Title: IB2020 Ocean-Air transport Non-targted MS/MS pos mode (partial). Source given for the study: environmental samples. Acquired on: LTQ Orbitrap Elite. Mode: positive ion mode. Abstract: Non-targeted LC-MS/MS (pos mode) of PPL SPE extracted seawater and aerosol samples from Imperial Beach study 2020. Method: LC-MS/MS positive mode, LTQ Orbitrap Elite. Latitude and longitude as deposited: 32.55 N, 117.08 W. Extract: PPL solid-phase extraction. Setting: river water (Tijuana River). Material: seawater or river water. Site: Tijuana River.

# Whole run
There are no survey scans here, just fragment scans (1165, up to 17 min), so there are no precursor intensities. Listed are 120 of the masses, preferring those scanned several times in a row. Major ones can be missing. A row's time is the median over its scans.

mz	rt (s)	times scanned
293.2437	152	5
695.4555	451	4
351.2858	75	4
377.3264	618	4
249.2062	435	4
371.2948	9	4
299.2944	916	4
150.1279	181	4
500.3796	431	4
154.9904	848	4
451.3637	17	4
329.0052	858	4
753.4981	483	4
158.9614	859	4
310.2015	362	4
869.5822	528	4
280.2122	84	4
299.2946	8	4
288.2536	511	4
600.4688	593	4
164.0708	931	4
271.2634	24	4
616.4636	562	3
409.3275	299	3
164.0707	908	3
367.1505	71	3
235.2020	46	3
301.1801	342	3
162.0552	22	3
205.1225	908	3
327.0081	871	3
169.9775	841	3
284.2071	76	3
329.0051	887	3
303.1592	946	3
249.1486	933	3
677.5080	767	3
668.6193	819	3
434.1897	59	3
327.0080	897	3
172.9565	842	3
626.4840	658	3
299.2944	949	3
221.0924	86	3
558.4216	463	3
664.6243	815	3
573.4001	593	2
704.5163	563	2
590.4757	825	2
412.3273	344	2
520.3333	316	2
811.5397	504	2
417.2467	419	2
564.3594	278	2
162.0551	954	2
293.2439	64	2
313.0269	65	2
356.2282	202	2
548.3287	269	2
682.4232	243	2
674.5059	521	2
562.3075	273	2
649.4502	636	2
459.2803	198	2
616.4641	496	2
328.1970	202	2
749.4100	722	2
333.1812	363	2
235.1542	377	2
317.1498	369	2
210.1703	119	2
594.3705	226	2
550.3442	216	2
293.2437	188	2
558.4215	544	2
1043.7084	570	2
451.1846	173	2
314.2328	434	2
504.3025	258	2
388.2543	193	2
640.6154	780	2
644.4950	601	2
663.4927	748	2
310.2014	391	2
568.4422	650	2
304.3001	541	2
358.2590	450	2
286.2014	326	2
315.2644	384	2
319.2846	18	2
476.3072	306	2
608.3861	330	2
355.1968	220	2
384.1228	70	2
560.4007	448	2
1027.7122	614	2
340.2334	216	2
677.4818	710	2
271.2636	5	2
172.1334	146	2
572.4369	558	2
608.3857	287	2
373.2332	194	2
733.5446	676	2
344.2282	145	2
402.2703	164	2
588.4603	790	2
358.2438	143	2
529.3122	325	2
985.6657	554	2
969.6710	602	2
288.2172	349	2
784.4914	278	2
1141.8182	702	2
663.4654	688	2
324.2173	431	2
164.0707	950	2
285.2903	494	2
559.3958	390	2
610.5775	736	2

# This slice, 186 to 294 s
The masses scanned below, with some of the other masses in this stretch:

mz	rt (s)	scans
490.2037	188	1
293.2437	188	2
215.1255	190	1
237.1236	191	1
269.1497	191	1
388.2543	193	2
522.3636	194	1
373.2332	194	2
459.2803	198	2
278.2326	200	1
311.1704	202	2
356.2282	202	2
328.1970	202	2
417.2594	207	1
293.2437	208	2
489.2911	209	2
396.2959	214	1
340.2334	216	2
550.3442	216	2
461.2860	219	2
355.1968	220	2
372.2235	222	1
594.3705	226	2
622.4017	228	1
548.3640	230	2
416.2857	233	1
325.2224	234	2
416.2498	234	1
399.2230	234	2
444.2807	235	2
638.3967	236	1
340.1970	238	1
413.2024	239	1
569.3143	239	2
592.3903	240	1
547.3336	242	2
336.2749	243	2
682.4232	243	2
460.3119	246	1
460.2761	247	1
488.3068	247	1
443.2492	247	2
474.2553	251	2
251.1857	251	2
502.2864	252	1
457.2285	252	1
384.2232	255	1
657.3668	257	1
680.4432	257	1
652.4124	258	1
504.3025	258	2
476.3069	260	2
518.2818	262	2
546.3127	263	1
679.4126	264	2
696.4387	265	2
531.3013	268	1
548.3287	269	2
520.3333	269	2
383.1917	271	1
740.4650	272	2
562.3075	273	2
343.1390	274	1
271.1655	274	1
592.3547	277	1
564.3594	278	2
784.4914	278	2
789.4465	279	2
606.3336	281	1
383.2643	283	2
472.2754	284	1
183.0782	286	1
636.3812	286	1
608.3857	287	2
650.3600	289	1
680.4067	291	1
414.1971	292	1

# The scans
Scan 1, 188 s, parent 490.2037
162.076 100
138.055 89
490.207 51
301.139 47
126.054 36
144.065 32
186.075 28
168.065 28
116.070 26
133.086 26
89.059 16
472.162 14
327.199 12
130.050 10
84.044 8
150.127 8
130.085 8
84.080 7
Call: Candidate ion formulas, none certain: C20H32N3O11+ 0.58. Top candidate: [M+H]+ of C20H31N3O11. Under C20H32N3O11+: fragment formulas: 301.139 C13H21N2O6+, 186.075 C8H12NO4+, 168.065 C8H10NO3+, 162.076 C6H12NO4+, 150.127 C10H16N+, 144.065 C6H10NO3+, 138.055 C7H8NO2+, 133.086 C6H13O3+, 130.085 C6H12NO2+, 130.050 C5H8NO3+, 126.054 C6H8NO2+, 116.070 C5H10NO2+, 89.059 C4H9O2+, 84.080 C5H10N+, 84.044 C4H6NO+.

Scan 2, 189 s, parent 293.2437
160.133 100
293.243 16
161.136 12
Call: [M+H]+ of C14H32N2O4; best candidate, uncertain: Edetol, CC(O)CN(CCN(CC(C)O)CC(C)O)CC(C)O. Likely class: Organonitrogen compounds.
Chance of each structure for C14H32N2O4 [M+H]+:
  Edetol, CC(O)CN(CCN(CC(C)O)CC(C)O)CC(C)O: 0.53
  other: 0.47
Peak formulas, by exact mass:
  160.133 = C8H18NO2+
  293.243 = precursor

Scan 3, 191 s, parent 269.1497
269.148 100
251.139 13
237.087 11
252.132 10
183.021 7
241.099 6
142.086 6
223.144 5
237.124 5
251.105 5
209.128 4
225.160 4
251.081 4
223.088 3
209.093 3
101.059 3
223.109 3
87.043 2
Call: Ion formula probably C13H21N2O4+.

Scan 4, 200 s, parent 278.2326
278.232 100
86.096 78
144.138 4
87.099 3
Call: Ion formula probably C14H32NO4+.
Peak formulas, by exact mass:
  86.096 = C5H12N+
  144.138 = C8H18NO+
  278.232 = precursor

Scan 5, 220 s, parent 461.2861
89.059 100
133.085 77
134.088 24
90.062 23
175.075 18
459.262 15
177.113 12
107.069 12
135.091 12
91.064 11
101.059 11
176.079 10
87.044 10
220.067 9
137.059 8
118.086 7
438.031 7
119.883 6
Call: Low-mass fragments fit 133.085 C6H13O3+, 118.086 C5H12NO2+, 107.069 C4H11O3+, 89.059 C4H9O2+, 87.044 C4H7O2+. Possible markers: 133.085 (polyethylene glycol unit), 89.059 (polyethylene glycol unit). Candidate ion formulas, none certain: C22H41N2O8+ 0.16.

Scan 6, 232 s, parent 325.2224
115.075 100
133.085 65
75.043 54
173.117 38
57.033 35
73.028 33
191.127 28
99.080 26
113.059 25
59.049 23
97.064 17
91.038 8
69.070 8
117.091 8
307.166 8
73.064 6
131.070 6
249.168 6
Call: Likely formula C15H32O7 ([M+H]+, ion C15H33O7+).
Chance of each structure for C15H32O7 [M+H]+:
  CC(O)COCC(COCC(C)OCC(C)O)OCC(C)O: 0.12
  CC(O)COC(C)COCC(O)COC(C)COC(C)CO: 0.05
  other: 0.83
Peak formulas, by exact mass:
  57.033 = C3H5O+
  59.049 = C3H7O+
  69.070 = C5H9+
  73.028 = C3H5O2+
  73.064 = C4H9O+
  75.043 = C3H7O2+
  91.038 = C3H7O3+
  97.064 = C6H9O+
  99.080 = C6H11O+
  113.059 = C6H9O2+
  115.075 = C6H11O2+
  117.091 = C6H13O2+
  131.070 = C6H11O3+
  133.085 = C6H13O3+
  173.117 = C9H17O3+
  191.127 = C9H19O4+
  249.168 = C12H25O5+

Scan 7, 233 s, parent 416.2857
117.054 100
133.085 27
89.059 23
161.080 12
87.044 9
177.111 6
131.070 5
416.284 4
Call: Likely formula C18H38O9 ([M+NH4]+, ion C18H42NO9+).
Peak formulas, by exact mass:
  87.044 = C4H7O2+
  89.059 = C4H9O2+
  117.054 = C5H9O3+
  131.070 = C6H11O3+
  133.085 = C6H13O3+
  161.080 = C7H13O4+
  177.111 = C8H17O4+
  416.284 = precursor

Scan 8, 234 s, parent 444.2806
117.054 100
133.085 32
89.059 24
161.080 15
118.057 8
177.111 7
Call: Likely formula C19H38O10 ([M+NH4]+, ion C19H42NO10+). Likely class: Carboxylic acids and derivatives.
Peak formulas, by exact mass:
  89.059 = C4H9O2+
  117.054 = C5H9O3+
  133.085 = C6H13O3+
  161.080 = C7H13O4+
  177.111 = C8H17O4+

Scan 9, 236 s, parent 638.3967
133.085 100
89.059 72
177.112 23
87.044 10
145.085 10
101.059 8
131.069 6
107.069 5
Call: Likely formula C27H56O15 ([M+NH4]+, ion C27H60NO15+). Likely class: Glycerolipids.
Chance of each structure for C27H56O15 [M+NH4]+:
  OCCOCCOCCOCCOCCOCCOCCOCCOCCOCCOCCOCOCCOCCO: 0.11
  OCCOCCOCCOCCOCCOCCOCC(O)COCCOCCOCCOCCOCCOCCO (in silico): 0.10
  other: 0.79
Peak formulas, by exact mass:
  87.044 = C4H7O2+
  89.059 = C4H9O2+
  101.059 = C5H9O2+
  107.069 = C4H11O3+
  131.069 = C6H11O3+
  133.085 = C6H13O3+
  145.085 = C7H13O3+
  177.112 = C8H17O4+

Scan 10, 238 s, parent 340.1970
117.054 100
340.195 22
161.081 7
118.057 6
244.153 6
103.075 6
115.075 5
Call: Likely formula C14H26O8 ([M+NH4]+, ion C14H30NO8+).
Chance of each structure for C14H26O8 [M+NH4]+:
  CCOC(=O)CCOCCOCCOCCOCCC(=O)O: 0.20
  CCOC(=O)CCOCCOCCOCCOCC(=O)OC: 0.13
  other: 0.67
Peak formulas, by exact mass:
  103.075 = C5H11O2+
  115.075 = C6H11O2+
  117.054 = C5H9O3+
  161.081 = C7H13O4+
  244.153 = C12H22NO4+
  340.195 = precursor

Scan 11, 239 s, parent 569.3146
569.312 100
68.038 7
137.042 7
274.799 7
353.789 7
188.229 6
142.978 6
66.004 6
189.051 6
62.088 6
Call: Composition C24H50NaO13+; not identified further. This ion alone may not settle the call.

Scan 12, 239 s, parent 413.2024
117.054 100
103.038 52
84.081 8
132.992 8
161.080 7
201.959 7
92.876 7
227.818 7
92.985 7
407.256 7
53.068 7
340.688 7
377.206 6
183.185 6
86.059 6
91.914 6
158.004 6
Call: Ion formula probably C17H33O11+. Likely class: Carboxylic acids and derivatives.
Chance of each structure for C17H32O11 [M+H]+:
  COC(=O)COCCOCCOCCOCCOCCOCCOCC(=O)O: 0.17
  COCOC(C(=O)OC)C(CC(O)CC(OC)C(OCOC)C(=O)OC)OC: 0.08
  other: 0.75
Peak formulas, by exact mass:
  103.038 = C4H7O3+
  117.054 = C5H9O3+
  161.080 = C7H13O4+

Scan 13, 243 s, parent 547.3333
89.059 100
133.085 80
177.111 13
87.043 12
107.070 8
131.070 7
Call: Likely dodecaethylene glycol, OCCOCCOCCOCCOCCOCCOCCOCCOCCOCCOCCOCCO (C24H50O13, [M+H]+). Likely class: Organooxygen compounds.
Chance of each structure for C24H50O13 [M+H]+:
  dodecaethylene glycol, OCCOCCOCCOCCOCCOCCOCCOCCOCCOCCOCCOCCO: 0.84
  other: 0.16
Peak formulas, by exact mass:
  87.043 = C4H7O2+
  89.059 = C4H9O2+
  107.070 = C4H11O3+
  131.070 = C6H11O3+
  133.085 = C6H13O3+
  177.111 = C8H17O4+

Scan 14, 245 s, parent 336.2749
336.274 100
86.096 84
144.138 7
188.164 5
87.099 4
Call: The ion is best explained as C17H38NO5+.
Peak formulas, by exact mass:
  188.164 = C10H22NO2+
  336.274 = precursor

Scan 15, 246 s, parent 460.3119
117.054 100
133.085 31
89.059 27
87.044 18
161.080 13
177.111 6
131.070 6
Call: Likely formula C20H42O10 ([M+NH4]+, ion C20H46NO10+). Likely class: Organooxygen compounds.
Peak formulas, by exact mass:
  87.044 = C4H7O2+
  89.059 = C4H9O2+
  117.054 = C5H9O3+
  131.070 = C6H11O3+
  133.085 = C6H13O3+
  161.080 = C7H13O4+
  177.111 = C8H17O4+

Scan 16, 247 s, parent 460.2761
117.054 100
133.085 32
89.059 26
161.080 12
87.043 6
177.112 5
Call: Likely COC(=O)COCCOCCOCCOCCOCCOCCOCCOCCO (C19H38O11, [M+NH4]+). Likely class: Carboxylic acids and derivatives.
Chance of each structure for C19H38O11 [M+NH4]+:
  COC(=O)COCCOCCOCCOCCOCCOCCOCCOCCO: 0.74
  O=C(O)CCOCCOCCOCCOCCOCCOCCOCCOCCO: 0.05
  other: 0.21
Peak formulas, by exact mass:
  87.043 = C4H7O2+
  89.059 = C4H9O2+
  117.054 = C5H9O3+
  133.085 = C6H13O3+
  161.080 = C7H13O4+
  177.112 = C8H17O4+

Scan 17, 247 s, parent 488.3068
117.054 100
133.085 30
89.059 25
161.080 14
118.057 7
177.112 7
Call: Likely formula C21H42O11 ([M+NH4]+, ion C21H46NO11+). Likely class: Carboxylic acids and derivatives.
Chance of each structure for C21H42O11 [M+NH4]+:
  CCOCCOCCOCCOCCOCCOCCOCCOCCOCC(=O)OC: 0.40
  CCOC(=O)CCOCCOCCOCCOCCOCCOCCOCCOCCO: 0.25
  other: 0.35
Peak formulas, by exact mass:
  89.059 = C4H9O2+
  117.054 = C5H9O3+
  133.085 = C6H13O3+
  161.080 = C7H13O4+
  177.112 = C8H17O4+

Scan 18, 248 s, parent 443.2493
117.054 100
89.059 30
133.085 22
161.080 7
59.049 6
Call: Comes out with scan 16, and the two masses fit one molecule, C19H38O11, as [M+NH4]+ there and [M+H]+ here. The ion is then C19H39O11+.
Chance of each structure for C19H38O11 [M+H]+:
  COC(=O)COCCOCCOCCOCCOCCOCCOCCOCCO: 0.43
  O=C(O)CCOCCOCCOCCOCCOCCOCCOCCOCCO: 0.10
  other: 0.47
Peak formulas, by exact mass:
  59.049 = C3H7O+
  89.059 = C4H9O2+
  117.054 = C5H9O3+
  133.085 = C6H13O3+
  161.080 = C7H13O4+

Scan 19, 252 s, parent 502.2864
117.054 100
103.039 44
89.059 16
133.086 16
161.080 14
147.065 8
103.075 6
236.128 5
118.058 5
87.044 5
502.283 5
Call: Likely formula C21H40O12 ([M+NH4]+, ion C21H44NO12+). Likely class: Carboxylic acids and derivatives.
Chance of each structure for C21H40O12 [M+NH4]+:
  COC(=O)CCOCCOCCOCCOCCOCCOCCOCCOCC(=O)OC: 0.12
  CCOC(=O)COCCOCCOCCOCCOCCOCCOCCOCC(=O)OC (in silico): 0.11
  COC(=O)CCOCCOCCOCCOCCOCCOCCOCCOCCC(=O)O: 0.06
  CCOC(=O)CCOCCOCCOCCOCCOCCOCCOCCOCC(=O)O: 0.04
  other: 0.67
Peak formulas, by exact mass:
  87.044 = C4H7O2+
  89.059 = C4H9O2+
  103.039 = C4H7O3+
  103.075 = C5H11O2+
  117.054 = C5H9O3+
  133.086 = C6H13O3+
  147.065 = C6H11O4+
  161.080 = C7H13O4+
  236.128 = C13H18NO3+
  502.283 = precursor

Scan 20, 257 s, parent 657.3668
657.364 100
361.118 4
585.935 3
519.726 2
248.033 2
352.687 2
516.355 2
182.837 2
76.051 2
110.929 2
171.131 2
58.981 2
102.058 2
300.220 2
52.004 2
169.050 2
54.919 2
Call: Ion formula probably C28H58NaO15+. This ion alone may not settle the call.

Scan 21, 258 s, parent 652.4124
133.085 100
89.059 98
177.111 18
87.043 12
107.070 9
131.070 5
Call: Tentative: HO-PEG14-OH (C28H58O15, [M+NH4]+), OCCOCCOCCOCCOCCOCCOCCOCCOCCOCCOCCOCCOCCOCCO, or a close isomer.
Peak formulas, by exact mass:
  87.043 = C4H7O2+
  89.059 = C4H9O2+
  131.070 = C6H11O3+
  133.085 = C6H13O3+
  177.111 = C8H17O4+

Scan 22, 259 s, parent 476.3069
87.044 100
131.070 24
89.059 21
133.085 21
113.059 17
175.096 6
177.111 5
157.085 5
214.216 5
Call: Likely decaethylene glycol, OCCOCCOCCOCCOCCOCCOCCOCCOCCOCCO (C20H42O11, [M+NH4]+). Likely class: Organooxygen compounds.
Chance of each structure for C20H42O11 [M+NH4]+:
  decaethylene glycol, OCCOCCOCCOCCOCCOCCOCCOCCOCCOCCO: 0.73
  COC(COCCOCCOCCOCCOCCOCCOCCOCCO)OC: 0.03
  other: 0.24
Peak formulas, by exact mass:
  87.044 = C4H7O2+
  89.059 = C4H9O2+
  113.059 = C6H9O2+
  131.070 = C6H11O3+
  133.085 = C6H13O3+
  157.085 = C8H13O3+
  175.096 = C8H15O4+
  177.111 = C8H17O4+
  214.216 = C13H28NO+

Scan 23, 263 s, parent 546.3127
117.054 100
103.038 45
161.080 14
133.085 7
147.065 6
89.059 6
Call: Likely formula C23H44O13 ([M+NH4]+, ion C23H48NO13+).
Chance of each structure for C23H44O13 [M+NH4]+:
  CCOC(=O)COCCOCCOCCOCCOCCOCCOCCOCCOCC(=O)OC (in silico): 0.13
  COC(=O)CCOCCOCCOCCOCCOCCOCCOCCOCCOCC(=O)OC: 0.08
  COC(=O)COCCOCCOCCOCCOCCOCCOCCOCCOCCOC(C)=O: 0.06
  CCOC(=O)CCOCCOCCOCCOCCOCCOCCOCCOCCOCC(=O)O: 0.04
  COC(=O)CCOCCOCCOCCOCCOCCOCCOCCOCCOCCC(=O)O: 0.03
  other: 0.66
Peak formulas, by exact mass:
  89.059 = C4H9O2+
  103.038 = C4H7O3+
  117.054 = C5H9O3+
  133.085 = C6H13O3+
  147.065 = C6H11O4+
  161.080 = C7H13O4+

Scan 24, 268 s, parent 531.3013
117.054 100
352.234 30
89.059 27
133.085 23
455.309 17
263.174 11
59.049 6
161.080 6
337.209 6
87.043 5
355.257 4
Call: [M+H]+ of C23H46O13; best candidate, uncertain: COC(=O)COCCOCCOCCOCCOCCOCCOCCOCCOCCOCCO. Likely class: Carboxylic acids and derivatives.
Chance of each structure for C23H46O13 [M+H]+:
  COC(=O)COCCOCCOCCOCCOCCOCCOCCOCCOCCOCCO: 0.65
  O=C(O)CCOCCOCCOCCOCCOCCOCCOCCOCCOCCOCCO: 0.03
  other: 0.32
Peak formulas, by exact mass:
  59.049 = C3H7O+
  87.043 = C4H7O2+
  89.059 = C4H9O2+
  117.054 = C5H9O3+
  133.085 = C6H13O3+
  161.080 = C7H13O4+

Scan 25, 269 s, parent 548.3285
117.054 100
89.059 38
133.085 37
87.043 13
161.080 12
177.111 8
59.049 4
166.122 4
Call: Elutes with scan 24, and the two masses fit one molecule, C23H46O13, as [M+H]+ there and [M+NH4]+ here. Likely COC(=O)COCCOCCOCCOCCOCCOCCOCCOCCOCCOCCO (C23H46O13, [M+NH4]+). Likely class: Carboxylic acids and derivatives.
Chance of each structure for C23H46O13 [M+NH4]+:
  COC(=O)COCCOCCOCCOCCOCCOCCOCCOCCOCCOCCO: 0.73
  O=C(O)CCOCCOCCOCCOCCOCCOCCOCCOCCOCCOCCO: 0.04
  other: 0.23
Peak formulas, by exact mass:
  59.049 = C3H7O+
  87.043 = C4H7O2+
  89.059 = C4H9O2+
  117.054 = C5H9O3+
  133.085 = C6H13O3+
  161.080 = C7H13O4+
  166.122 = C10H16NO+
  177.111 = C8H17O4+

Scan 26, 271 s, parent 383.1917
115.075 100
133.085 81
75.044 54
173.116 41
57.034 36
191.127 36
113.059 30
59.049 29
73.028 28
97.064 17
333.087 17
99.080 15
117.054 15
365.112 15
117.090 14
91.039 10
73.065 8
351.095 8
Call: Likely formula C16H30O10 ([M+H]+, ion C16H31O10+).
Peak formulas, by exact mass:
  57.034 = C3H5O+
  59.049 = C3H7O+
  73.028 = C3H5O2+
  73.065 = C4H9O+
  75.044 = C3H7O2+
  91.039 = C3H7O3+
  97.064 = C6H9O+
  99.080 = C6H11O+
  113.059 = C6H9O2+
  115.075 = C6H11O2+
  117.054 = C5H9O3+
  117.090 = C6H13O2+
  133.085 = C6H13O3+
  173.116 = C9H17O3+
  191.127 = C9H19O4+

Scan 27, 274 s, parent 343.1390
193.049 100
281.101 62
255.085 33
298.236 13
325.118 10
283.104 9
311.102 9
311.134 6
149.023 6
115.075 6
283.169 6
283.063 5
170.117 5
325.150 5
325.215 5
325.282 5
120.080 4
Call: Candidate ion formulas, none certain: C16H23O8+ 0.55. Top candidate: [M+H]+ of C16H22O8. Under C16H23O8+: assigned product ions: 281.101 C14H17O6+, 255.085 C12H15O6+, 193.049 C10H9O4+, 149.023 C8H5O3+, 115.075 C6H11O2+.

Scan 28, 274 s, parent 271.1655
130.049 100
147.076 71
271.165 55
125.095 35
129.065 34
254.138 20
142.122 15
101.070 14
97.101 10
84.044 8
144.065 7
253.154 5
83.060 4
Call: Lipid FA 8:1 amide of glutamine (C13H22N2O4, [M+H]+), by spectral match. Class: N-acyl amide.
Peak formulas, by exact mass:
  83.060 = C4H7N2+
  84.044 = C4H6NO+
  97.101 = C7H13+
  101.070 = C4H9N2O+
  125.095 = C8H13O+
  129.065 = C5H9N2O2+
  130.049 = C5H8NO3+
  142.122 = C8H16NO+
  147.076 = C5H11N2O3+
  253.154 = C13H21N2O3+
  254.138 = C13H20NO4+
  271.165 = precursor

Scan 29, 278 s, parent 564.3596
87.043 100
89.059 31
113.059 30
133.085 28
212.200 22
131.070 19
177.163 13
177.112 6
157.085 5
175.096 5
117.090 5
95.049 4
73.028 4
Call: Composition C24H54NO13+; not identified further. Likely class: Organooxygen compounds.
Peak formulas, by exact mass:
  73.028 = C3H5O2+
  87.043 = C4H7O2+
  89.059 = C4H9O2+
  95.049 = C6H7O+
  113.059 = C6H9O2+
  117.090 = C6H13O2+
  131.070 = C6H11O3+
  133.085 = C6H13O3+
  157.085 = C8H13O3+
  175.096 = C8H15O4+
  177.112 = C8H17O4+
  177.163 = C13H21+
  212.200 = C13H26NO+

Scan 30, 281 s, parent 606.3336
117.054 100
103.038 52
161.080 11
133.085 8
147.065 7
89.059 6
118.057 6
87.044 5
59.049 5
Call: Likely COC(=O)COCCOCCOCCOCCOCCOCCOCCOCCOCCOCCOCC(=O)O (C25H48O15, [M+NH4]+). Likely class: Carboxylic acids and derivatives.
Chance of each structure for C25H48O15 [M+NH4]+:
  COC(=O)COCCOCCOCCOCCOCCOCCOCCOCCOCCOCCOCC(=O)O: 0.71
  other: 0.29
Peak formulas, by exact mass:
  59.049 = C3H7O+
  87.044 = C4H7O2+
  89.059 = C4H9O2+
  103.038 = C4H7O3+
  117.054 = C5H9O3+
  133.085 = C6H13O3+
  147.065 = C6H11O4+
  161.080 = C7H13O4+

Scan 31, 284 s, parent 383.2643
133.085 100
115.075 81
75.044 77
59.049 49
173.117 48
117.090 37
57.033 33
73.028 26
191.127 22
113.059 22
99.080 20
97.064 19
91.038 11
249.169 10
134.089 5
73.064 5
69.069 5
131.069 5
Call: Likely formula C18H38O8 ([M+H]+, ion C18H39O8+). Likely class: Organooxygen compounds.
Peak formulas, by exact mass:
  57.033 = C3H5O+
  59.049 = C3H7O+
  69.069 = C5H9+
  73.028 = C3H5O2+
  73.064 = C4H9O+
  75.044 = C3H7O2+
  91.038 = C3H7O3+
  97.064 = C6H9O+
  99.080 = C6H11O+
  113.059 = C6H9O2+
  115.075 = C6H11O2+
  117.090 = C6H13O2+
  131.069 = C6H11O3+
  133.085 = C6H13O3+
  173.117 = C9H17O3+
  191.127 = C9H19O4+
  249.169 = C12H25O5+

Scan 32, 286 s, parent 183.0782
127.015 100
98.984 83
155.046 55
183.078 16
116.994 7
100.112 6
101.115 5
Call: Triethyl phosphate, CCOP(=O)(OCC)OCC; C6H15O4P, [M+H]+. No standard was run. Likely class: Organic phosphoric acids and derivatives.
Chance of each structure for C6H15O4P [M+H]+:
  Triethyl phosphate, CCOP(=O)(OCC)OCC: 0.97
  other: 0.03
Peak formulas, by exact mass:
  98.984 = H4O4P+
  127.015 = C2H8O4P+
  155.046 = C4H12O4P+
  183.078 = precursor

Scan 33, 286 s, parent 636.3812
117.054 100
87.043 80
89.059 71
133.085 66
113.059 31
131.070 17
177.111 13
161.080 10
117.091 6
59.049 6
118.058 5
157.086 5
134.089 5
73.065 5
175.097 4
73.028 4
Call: Likely formula C27H54O15 ([M+NH4]+, ion C27H58NO15+).
Chance of each structure for C27H54O15 [M+NH4]+:
  O=C(O)CCOCCOCCOCCOCCOCCOCCOCCOCCOCCOCCOCCOCCO: 0.13
  COC(=O)COCCOCCOCCOCCOCCOCCOCCOCCOCCOCCOCCOCCO: 0.13
  other: 0.74
Peak formulas, by exact mass:
  59.049 = C3H7O+
  73.028 = C3H5O2+
  73.065 = C4H9O+
  87.043 = C4H7O2+
  89.059 = C4H9O2+
  113.059 = C6H9O2+
  117.054 = C5H9O3+
  117.091 = C6H13O2+
  131.070 = C6H11O3+
  133.085 = C6H13O3+
  157.086 = C8H13O3+
  161.080 = C7H13O4+
  177.111 = C8H17O4+

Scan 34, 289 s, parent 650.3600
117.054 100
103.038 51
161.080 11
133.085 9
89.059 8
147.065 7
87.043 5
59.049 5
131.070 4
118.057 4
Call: Likely COC(=O)COCCOCCOCCOCCOCCOCCOCCOCCOCCOCCOCCOCC(=O)O (C27H52O16, [M+NH4]+). Likely class: Carboxylic acids and derivatives.
Chance of each structure for C27H52O16 [M+NH4]+:
  COC(=O)COCCOCCOCCOCCOCCOCCOCCOCCOCCOCCOCCOCC(=O)O: 0.71
  other: 0.29
Peak formulas, by exact mass:
  59.049 = C3H7O+
  87.043 = C4H7O2+
  89.059 = C4H9O2+
  103.038 = C4H7O3+
  117.054 = C5H9O3+
  131.070 = C6H11O3+
  133.085 = C6H13O3+
  147.065 = C6H11O4+
  161.080 = C7H13O4+

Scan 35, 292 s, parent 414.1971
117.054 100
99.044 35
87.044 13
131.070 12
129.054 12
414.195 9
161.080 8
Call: Likely formula C16H28O11 ([M+NH4]+, ion C16H32NO11+).
Peak formulas, by exact mass:
  87.044 = C4H7O2+
  99.044 = C5H7O2+
  117.054 = C5H9O3+
  129.054 = C6H9O3+
  131.070 = C6H11O3+
  161.080 = C7H13O4+
  414.195 = precursor

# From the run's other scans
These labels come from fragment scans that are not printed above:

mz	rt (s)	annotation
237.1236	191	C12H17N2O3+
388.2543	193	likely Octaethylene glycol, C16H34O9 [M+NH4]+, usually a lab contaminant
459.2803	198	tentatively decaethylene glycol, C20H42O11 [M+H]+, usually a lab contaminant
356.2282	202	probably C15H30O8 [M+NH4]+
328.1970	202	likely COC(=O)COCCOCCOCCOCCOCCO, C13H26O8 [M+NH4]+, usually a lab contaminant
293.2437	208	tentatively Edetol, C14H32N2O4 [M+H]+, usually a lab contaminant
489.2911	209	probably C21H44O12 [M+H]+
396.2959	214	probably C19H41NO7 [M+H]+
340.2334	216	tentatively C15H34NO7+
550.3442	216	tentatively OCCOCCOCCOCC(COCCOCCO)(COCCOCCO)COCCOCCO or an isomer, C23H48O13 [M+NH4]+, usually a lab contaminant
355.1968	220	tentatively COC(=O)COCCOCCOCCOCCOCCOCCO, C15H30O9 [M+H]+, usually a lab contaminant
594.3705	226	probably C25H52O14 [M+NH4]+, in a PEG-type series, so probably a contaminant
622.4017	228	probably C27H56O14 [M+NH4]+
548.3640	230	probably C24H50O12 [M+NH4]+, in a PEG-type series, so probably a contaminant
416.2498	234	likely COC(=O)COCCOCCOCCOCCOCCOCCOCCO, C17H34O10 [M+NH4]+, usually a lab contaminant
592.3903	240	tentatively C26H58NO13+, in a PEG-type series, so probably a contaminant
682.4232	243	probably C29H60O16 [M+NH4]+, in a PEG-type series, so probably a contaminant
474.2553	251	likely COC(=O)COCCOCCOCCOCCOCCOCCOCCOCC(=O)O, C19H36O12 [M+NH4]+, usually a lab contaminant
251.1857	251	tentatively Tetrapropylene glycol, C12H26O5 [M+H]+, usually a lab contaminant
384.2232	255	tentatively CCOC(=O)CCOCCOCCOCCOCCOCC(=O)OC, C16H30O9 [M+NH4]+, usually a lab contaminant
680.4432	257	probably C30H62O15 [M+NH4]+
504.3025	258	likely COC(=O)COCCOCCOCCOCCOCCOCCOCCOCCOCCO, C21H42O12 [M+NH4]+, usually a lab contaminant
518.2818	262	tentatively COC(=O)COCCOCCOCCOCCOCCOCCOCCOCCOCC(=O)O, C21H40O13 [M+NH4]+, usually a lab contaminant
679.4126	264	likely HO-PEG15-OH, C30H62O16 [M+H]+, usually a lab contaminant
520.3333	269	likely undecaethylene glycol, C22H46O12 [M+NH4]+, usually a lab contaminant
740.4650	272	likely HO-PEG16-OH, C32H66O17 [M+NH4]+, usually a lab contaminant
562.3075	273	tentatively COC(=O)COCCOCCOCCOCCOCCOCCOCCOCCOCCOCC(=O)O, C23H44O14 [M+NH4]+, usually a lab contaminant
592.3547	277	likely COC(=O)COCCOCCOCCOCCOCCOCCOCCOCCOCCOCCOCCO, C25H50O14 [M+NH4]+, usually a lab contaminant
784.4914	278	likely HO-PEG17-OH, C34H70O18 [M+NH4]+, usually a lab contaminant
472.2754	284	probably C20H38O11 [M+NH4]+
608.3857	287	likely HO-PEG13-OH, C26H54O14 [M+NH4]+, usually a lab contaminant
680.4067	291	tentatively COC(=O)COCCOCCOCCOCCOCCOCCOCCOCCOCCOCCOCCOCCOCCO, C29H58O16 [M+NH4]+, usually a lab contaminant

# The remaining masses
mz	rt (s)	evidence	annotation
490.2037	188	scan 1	unlabelled
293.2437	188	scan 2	tentatively Edetol, C14H32N2O4 [M+H]+, usually a lab contaminant
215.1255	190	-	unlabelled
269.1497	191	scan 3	tentatively C13H21N2O4+
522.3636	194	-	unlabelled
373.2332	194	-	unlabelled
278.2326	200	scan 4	tentatively C14H32NO4+
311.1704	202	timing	probably [M+H]+ of the molecule that gives 328.1970 (likely COC(=O)COCCOCCOCCOCCOCCO), usually a lab contaminant
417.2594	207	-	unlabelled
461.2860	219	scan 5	unlabelled
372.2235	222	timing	probably [M+NH4]+ of the molecule that gives 355.1968 (tentatively COC(=O)COCCOCCOCCOCCOCCOCCO), usually a lab contaminant
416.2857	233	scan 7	probably C18H38O9 [M+NH4]+, in a PEG-type series, so probably a contaminant
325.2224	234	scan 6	probably C15H32O7 [M+H]+
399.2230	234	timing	probably [M+H]+ of the molecule that gives 416.2498 (likely COC(=O)COCCOCCOCCOCCOCCOCCOCCO), usually a lab contaminant
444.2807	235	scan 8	probably C19H38O10 [M+NH4]+
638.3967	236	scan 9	probably C27H56O15 [M+NH4]+, in a PEG-type series, so probably a contaminant
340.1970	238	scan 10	probably C14H26O8 [M+NH4]+
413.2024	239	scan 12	tentatively C17H33O11+
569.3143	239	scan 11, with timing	probably [M+Na]+ of the molecule that gives 547.3336 (likely dodecaethylene glycol), usually a lab contaminant
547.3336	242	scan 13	likely dodecaethylene glycol, C24H50O13 [M+H]+, usually a lab contaminant
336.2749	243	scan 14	C17H38NO5+
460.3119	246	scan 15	probably C20H42O10 [M+NH4]+, in a PEG-type series, so probably a contaminant
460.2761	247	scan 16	likely COC(=O)COCCOCCOCCOCCOCCOCCOCCOCCO, C19H38O11 [M+NH4]+, usually a lab contaminant
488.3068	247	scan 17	probably C21H42O11 [M+NH4]+
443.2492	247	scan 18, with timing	probably [M+H]+ of the molecule that gives 460.2761 (likely COC(=O)COCCOCCOCCOCCOCCOCCOCCOCCO), usually a lab contaminant
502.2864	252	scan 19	probably C21H40O12 [M+NH4]+
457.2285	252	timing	probably [M+H]+ of the molecule that gives 474.2553 (likely COC(=O)COCCOCCOCCOCCOCCOCCOCCOCC(=O)O), usually a lab contaminant
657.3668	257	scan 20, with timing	probably [M+Na]+ of the molecule that gives 652.4124 (tentatively HO-PEG14-OH or an isomer), usually a lab contaminant
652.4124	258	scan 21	tentatively HO-PEG14-OH or an isomer, C28H58O15 [M+NH4]+, usually a lab contaminant
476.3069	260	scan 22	likely decaethylene glycol, C20H42O11 [M+NH4]+, usually a lab contaminant
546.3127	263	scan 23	probably C23H44O13 [M+NH4]+
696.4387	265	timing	probably [M+NH4]+ of the molecule that gives 679.4126 (likely HO-PEG15-OH), usually a lab contaminant
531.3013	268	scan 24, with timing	probably [M+H]+ of the molecule that gives 548.3287 (likely COC(=O)COCCOCCOCCOCCOCCOCCOCCOCCOCCOCCO), usually a lab contaminant
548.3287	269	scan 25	likely COC(=O)COCCOCCOCCOCCOCCOCCOCCOCCOCCOCCO, C23H46O13 [M+NH4]+, usually a lab contaminant
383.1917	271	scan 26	probably C16H30O10 [M+H]+
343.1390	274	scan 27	unlabelled
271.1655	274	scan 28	putatively FA 8:1 amide of glutamine, C13H22N2O4 [M+H]+
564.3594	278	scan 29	C24H54NO13+, in a PEG-type series, so probably a contaminant
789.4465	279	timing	probably [M+Na]+ of the molecule that gives 784.4914 (likely HO-PEG17-OH), usually a lab contaminant
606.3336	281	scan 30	likely COC(=O)COCCOCCOCCOCCOCCOCCOCCOCCOCCOCCOCC(=O)O, C25H48O15 [M+NH4]+, usually a lab contaminant
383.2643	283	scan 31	probably C18H38O8 [M+H]+
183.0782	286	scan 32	Triethyl phosphate, C6H15O4P [M+H]+, usually a lab contaminant
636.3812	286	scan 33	probably C27H54O15 [M+NH4]+, in a PEG-type series, so probably a contaminant
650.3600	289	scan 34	likely COC(=O)COCCOCCOCCOCCOCCOCCOCCOCCOCCOCCOCCOCC(=O)O, C27H52O16 [M+NH4]+, usually a lab contaminant
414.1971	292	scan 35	probably C16H28O11 [M+NH4]+

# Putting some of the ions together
- At 202 s, 2 masses probably come from one molecule, likely COC(=O)COCCOCCOCCOCCOCCO (C13H26O8), usually a lab contaminant: 328.1970 [M+NH4]+ and 311.1704 [M+H]+.
- At 220 s, 2 masses probably come from one molecule, tentatively COC(=O)COCCOCCOCCOCCOCCOCCO (C15H30O9), usually a lab contaminant: 355.1968 [M+H]+ and 372.2235 [M+NH4]+.
- At 234 s, 2 masses probably come from one molecule, likely COC(=O)COCCOCCOCCOCCOCCOCCOCCO (C17H34O10), usually a lab contaminant: 416.2498 [M+NH4]+ and 399.2230 [M+H]+.
- At 242 s, 2 masses probably come from one molecule, likely dodecaethylene glycol (C24H50O13), usually a lab contaminant: 547.3336 [M+H]+ and 569.3143 [M+Na]+.
- At 247 s, 2 masses probably come from one molecule, likely COC(=O)COCCOCCOCCOCCOCCOCCOCCOCCO (C19H38O11), usually a lab contaminant: 460.2761 [M+NH4]+ and 443.2492 [M+H]+.
- At 251 s, 2 masses probably come from one molecule, likely COC(=O)COCCOCCOCCOCCOCCOCCOCCOCC(=O)O (C19H36O12), usually a lab contaminant: 474.2553 [M+NH4]+ and 457.2285 [M+H]+.
- At 258 s, 2 masses probably come from one molecule, tentatively HO-PEG14-OH or an isomer (C28H58O15), usually a lab contaminant: 652.4124 [M+NH4]+ and 657.3668 [M+Na]+.
- At 264 s, 2 masses probably come from one molecule, likely HO-PEG15-OH (C30H62O16), usually a lab contaminant: 679.4126 [M+H]+ and 696.4387 [M+NH4]+.
- At 269 s, 2 masses probably come from one molecule, likely COC(=O)COCCOCCOCCOCCOCCOCCOCCOCCOCCOCCO (C23H46O13), usually a lab contaminant: 548.3287 [M+NH4]+ and 531.3013 [M+H]+.
- At 278 s, 2 masses probably come from one molecule, likely HO-PEG17-OH (C34H70O18), usually a lab contaminant: 784.4914 [M+NH4]+ and 789.4465 [M+Na]+.